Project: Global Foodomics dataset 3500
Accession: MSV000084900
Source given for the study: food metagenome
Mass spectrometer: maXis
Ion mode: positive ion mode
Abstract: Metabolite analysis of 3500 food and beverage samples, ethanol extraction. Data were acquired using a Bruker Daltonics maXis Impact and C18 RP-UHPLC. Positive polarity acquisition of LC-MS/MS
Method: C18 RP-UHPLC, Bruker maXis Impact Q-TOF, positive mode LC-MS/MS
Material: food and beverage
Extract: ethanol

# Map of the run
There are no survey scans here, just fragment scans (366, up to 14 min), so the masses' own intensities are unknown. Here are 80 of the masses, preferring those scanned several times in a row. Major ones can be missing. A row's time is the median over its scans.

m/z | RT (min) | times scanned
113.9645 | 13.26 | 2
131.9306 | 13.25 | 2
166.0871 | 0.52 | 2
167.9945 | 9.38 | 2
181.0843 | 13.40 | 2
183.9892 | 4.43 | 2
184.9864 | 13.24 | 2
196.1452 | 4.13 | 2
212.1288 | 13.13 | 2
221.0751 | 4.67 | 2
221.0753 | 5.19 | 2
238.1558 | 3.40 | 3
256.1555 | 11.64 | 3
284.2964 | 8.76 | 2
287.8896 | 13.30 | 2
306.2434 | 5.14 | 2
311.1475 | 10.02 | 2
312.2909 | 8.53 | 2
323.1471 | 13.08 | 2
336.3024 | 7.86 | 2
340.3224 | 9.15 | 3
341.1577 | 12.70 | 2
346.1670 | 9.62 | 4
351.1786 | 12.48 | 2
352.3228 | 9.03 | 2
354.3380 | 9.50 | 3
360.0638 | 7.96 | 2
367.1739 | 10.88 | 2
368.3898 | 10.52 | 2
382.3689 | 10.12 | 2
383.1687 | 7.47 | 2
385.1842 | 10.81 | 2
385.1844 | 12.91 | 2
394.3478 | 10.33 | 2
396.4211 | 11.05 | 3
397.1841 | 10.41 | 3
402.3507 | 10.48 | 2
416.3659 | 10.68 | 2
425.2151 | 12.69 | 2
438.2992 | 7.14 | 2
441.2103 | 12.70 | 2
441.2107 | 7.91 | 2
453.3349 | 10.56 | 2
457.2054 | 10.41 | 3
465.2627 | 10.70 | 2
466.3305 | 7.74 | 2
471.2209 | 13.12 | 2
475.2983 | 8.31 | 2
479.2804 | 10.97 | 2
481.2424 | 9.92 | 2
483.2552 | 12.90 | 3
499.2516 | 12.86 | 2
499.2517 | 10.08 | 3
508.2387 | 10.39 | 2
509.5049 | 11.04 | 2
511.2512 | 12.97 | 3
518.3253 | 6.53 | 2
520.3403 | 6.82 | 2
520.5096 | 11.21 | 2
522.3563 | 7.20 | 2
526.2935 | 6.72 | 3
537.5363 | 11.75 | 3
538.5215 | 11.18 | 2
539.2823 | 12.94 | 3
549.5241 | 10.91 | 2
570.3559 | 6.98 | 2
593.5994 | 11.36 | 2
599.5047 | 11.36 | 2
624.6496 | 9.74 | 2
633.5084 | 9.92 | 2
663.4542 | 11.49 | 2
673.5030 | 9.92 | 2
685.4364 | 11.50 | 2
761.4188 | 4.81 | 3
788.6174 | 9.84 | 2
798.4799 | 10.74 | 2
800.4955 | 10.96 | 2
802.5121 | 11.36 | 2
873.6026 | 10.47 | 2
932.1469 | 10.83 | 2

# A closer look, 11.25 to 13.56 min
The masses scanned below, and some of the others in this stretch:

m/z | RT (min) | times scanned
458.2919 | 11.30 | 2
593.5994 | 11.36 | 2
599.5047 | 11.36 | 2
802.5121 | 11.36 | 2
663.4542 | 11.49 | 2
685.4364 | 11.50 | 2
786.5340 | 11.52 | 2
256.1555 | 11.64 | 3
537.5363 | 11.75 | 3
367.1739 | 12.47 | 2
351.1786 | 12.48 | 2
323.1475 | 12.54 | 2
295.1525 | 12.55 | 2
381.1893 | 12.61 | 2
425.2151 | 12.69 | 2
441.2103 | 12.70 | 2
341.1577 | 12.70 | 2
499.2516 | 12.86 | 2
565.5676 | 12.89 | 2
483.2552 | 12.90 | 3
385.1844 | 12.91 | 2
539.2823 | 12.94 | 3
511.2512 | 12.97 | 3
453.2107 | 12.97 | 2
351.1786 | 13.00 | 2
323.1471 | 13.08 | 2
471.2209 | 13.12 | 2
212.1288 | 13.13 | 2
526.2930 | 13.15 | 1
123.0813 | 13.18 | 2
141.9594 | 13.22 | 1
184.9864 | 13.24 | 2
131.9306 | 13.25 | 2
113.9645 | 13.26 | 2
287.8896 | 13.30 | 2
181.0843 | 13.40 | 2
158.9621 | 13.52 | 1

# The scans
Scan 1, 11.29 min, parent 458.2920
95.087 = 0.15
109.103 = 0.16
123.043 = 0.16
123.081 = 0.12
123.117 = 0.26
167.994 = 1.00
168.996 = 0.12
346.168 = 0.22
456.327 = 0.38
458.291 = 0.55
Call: Low-mass fragments fit 123.117 C9H15+, 109.103 C8H13+, 95.087 C7H11+.

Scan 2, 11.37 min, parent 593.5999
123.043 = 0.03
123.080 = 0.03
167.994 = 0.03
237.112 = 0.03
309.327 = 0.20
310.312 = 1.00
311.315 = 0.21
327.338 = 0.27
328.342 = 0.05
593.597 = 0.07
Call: Likely CCCCCCCCCCCCCCCCCC(=O)NCCNC(=O)CCCCCCCCCCCCCCCCC or a close isomer (C38H76N2O2, [M+H]+). Class: Fatty Acyls.
Assigned peaks:
309.327: C20H41N2+
310.312: C20H40NO+
327.338: C20H43N2O+
593.597: C38H77N2O2+ (precursor)

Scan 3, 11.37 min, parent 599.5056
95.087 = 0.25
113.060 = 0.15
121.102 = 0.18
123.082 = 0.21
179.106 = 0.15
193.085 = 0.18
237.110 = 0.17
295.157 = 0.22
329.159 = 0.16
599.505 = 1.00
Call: Ion formula probably C39H67O4+. A better scan would help confirm this.

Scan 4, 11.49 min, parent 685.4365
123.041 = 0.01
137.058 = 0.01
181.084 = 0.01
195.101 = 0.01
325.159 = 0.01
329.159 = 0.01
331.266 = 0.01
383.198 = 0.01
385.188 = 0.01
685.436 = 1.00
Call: Ion formula probably C42H63NaO4P+. This ion alone may not settle the call.

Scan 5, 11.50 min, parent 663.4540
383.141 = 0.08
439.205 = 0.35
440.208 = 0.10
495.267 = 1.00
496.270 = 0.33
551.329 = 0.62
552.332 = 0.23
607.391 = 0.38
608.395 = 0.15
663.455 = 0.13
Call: Neutral formula C42H63O4P ([M+H]+); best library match Tris(2,4-di-tert-butylphenyl)phosphate, SMILES CC(C)(C)c1ccc(OP(=O)(Oc2ccc(C(C)(C)C)cc2C(C)(C)C)Oc2ccc(C(C)(C)C)cc2C(C)(C)C)c(C(C)(C)C)c1. Class: Organic acids and derivatives / Organic phosphoric acids and derivatives.
Assigned peaks:
383.141: C22H24O4P+
439.205: C26H32O4P+
495.267: C30H40O4P+ (loss of C12H24)
551.329: C34H48O4P+ (loss of C8H16)
663.455: C42H64O4P+ (precursor)

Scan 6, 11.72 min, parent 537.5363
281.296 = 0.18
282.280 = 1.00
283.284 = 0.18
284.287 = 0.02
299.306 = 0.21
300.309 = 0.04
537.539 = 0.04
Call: [M+H]+ of C34H68N2O2; a weak lead is N-[2-(hexadecanoylamino)ethyl]hexadecanamide, CCCCCCCCCCCCCCCC(=O)NCCNC(=O)CCCCCCCCCCCCCCC or something close to it. Class: Fatty Acyls.
Assigned peaks:
281.296: C18H37N2+
282.280: C18H36NO+
299.306: C18H39N2O+
537.539: C34H69N2O2+ (precursor)

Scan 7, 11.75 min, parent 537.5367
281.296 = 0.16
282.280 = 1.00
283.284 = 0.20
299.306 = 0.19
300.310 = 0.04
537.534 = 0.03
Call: [M+H]+ of C34H68N2O2; a weak lead is N-[2-(hexadecanoylamino)ethyl]hexadecanamide, CCCCCCCCCCCCCCCC(=O)NCCNC(=O)CCCCCCCCCCCCCCC or something close to it. Class: Fatty Acyls.
Assigned peaks:
281.296: C18H37N2+
282.280: C18H36NO+
299.306: C18H39N2O+
537.534: C34H69N2O2+ (precursor)

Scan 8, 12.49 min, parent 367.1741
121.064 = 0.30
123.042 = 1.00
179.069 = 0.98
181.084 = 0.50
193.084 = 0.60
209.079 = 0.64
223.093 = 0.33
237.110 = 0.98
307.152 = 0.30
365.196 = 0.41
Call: Ion formula probably C17H28NaO7+. The call may need more than this one scan.
Assigned peaks:
121.064: C6H10NaO+
179.069: C8H12NaO3+ (loss of C9H16O4)
193.084: C9H14NaO3+ (loss of C8H14O4)

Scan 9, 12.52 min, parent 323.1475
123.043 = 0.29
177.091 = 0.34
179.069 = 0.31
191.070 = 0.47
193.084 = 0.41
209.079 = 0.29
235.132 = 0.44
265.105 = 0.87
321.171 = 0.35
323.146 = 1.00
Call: Losses from the precursor: C6H10O4 to 177.091.

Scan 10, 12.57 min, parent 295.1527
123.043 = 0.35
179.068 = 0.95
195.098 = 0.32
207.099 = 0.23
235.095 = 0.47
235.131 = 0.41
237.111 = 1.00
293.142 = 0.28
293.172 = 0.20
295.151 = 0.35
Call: Ion formula probably C14H24NaO5+.
Possible structures for C14H24O5 [M+Na]+ (probability):
1,2-bis[(4S)-2,2-dimethyl-1,3-dioxolan-4-yl]but-3-en-2-ol, C=CC(O)(CC1COC(C)(C)O1)C1COC(C)(C)O1 16%
not listed 84%
Assigned peaks:
235.095: C11H16NaO4+ (loss of C3H8O)
235.131: C12H20NaO3+ (loss of C2H4O2)
295.151: C14H24NaO5+ (precursor)

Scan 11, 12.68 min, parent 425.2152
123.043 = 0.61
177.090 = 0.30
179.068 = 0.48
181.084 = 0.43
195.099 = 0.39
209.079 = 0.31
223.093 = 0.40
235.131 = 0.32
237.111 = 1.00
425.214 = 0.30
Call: C20H34NaO8+; most likely C20H34O8 as [M+Na]+. No structure assigned. A better scan would help confirm this.
Assigned peaks:
177.090: C9H14NaO2+
179.068: C8H12NaO3+
181.084: C8H14NaO3+
235.131: C12H20NaO3+ (loss of C8H14O5)
425.214: C20H34NaO8+ (precursor)

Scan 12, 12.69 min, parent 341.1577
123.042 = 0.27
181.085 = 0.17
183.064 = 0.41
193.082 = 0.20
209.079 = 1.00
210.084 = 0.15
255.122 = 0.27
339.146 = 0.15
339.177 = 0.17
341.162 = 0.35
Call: Ion formula probably C15H26NaO7+. This ion alone may not settle the call.
Assigned peaks:
181.085: C8H14NaO3+ (loss of C7H12O4)
183.064: C7H12NaO4+ (loss of C8H14O3)
255.122: C11H20NaO5+ (loss of C4H6O2)
341.162: C15H26NaO7+ (precursor)

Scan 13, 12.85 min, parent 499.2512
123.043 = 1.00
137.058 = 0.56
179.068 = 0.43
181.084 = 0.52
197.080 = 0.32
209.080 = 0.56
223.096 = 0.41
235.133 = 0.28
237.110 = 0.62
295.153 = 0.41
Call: Ion formula probably C23H40NaO10+. This ion alone may not settle the call.
Assigned peaks:
179.068: C8H12NaO3+
181.084: C8H14NaO3+
197.080: C8H14NaO4+
223.096: C10H16NaO4+
235.133: C12H20NaO3+
295.153: C14H24NaO5+

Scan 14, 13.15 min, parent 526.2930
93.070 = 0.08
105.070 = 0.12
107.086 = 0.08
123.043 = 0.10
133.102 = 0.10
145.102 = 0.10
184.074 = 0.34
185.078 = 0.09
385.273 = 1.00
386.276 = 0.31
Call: Ion formula C27H45NO7P+; adduct and structure open.

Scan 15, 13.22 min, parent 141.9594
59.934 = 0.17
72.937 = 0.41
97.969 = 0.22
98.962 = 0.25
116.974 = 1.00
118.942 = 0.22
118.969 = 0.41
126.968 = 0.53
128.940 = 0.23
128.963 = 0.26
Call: Reads as inorganic or metal-containing ion.

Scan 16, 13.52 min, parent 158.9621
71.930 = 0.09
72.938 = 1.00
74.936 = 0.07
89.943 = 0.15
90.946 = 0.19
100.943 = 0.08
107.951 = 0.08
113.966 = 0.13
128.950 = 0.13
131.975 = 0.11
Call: Reads as salt cluster ion.

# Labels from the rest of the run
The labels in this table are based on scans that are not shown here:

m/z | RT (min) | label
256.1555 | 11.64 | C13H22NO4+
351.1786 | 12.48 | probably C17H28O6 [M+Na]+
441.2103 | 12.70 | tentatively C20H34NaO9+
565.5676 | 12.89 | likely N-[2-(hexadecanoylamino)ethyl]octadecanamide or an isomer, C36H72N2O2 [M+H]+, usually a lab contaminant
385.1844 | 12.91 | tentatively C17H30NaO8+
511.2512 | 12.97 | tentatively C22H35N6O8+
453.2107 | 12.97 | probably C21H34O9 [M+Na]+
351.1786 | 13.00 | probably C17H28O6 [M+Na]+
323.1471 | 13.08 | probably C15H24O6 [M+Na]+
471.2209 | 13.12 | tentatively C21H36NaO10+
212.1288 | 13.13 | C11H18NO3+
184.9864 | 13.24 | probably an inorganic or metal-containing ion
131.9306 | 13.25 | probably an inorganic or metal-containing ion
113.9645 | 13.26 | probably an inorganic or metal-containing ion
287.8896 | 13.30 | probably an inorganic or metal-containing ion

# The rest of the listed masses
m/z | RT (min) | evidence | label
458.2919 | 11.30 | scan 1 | unassigned
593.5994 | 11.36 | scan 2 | likely CCCCCCCCCCCCCCCCCC(=O)NCCNC(=O)CCCCCCCCCCCCCCCCC or an isomer, C38H76N2O2 [M+H]+, usually a lab contaminant
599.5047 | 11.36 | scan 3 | tentatively C39H67O4+
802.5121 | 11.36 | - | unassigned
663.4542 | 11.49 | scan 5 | putatively Tris(2,4-di-tert-butylphenyl)phosphate, C42H63O4P [M+H]+, usually a lab contaminant
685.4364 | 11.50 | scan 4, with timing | probably [M+Na]+ of the molecule that gives 663.4542 (putatively Tris(2,4-di-tert-butylphenyl)phosphate), usually a lab contaminant
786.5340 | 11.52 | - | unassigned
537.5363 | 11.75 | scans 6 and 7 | tentatively N-[2-(hexadecanoylamino)ethyl]hexadecanamide or an isomer, C34H68N2O2 [M+H]+, usually a lab contaminant
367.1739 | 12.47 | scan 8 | tentatively C17H28NaO7+
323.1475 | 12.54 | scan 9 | unassigned
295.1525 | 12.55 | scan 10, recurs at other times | tentatively C14H24NaO5+ (perhaps background, or a peak's tail)
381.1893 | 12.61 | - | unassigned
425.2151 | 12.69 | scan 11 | probably C20H34O8 [M+Na]+
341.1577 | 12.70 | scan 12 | tentatively C15H26NaO7+
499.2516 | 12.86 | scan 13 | tentatively C23H40NaO10+
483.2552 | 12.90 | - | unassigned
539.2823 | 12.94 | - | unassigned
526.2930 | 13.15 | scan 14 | probably C27H45NO7P+
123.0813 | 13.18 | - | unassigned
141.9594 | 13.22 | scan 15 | probably an inorganic or metal-containing ion
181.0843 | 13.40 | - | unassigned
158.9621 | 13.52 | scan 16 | probably a salt cluster ion

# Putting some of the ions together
- At 11.49 min, 2 masses probably come from one molecule, putatively Tris(2,4-di-tert-butylphenyl)phosphate (C42H63O4P), usually a lab contaminant: 663.4542 [M+H]+ and 685.4364 [M+Na]+.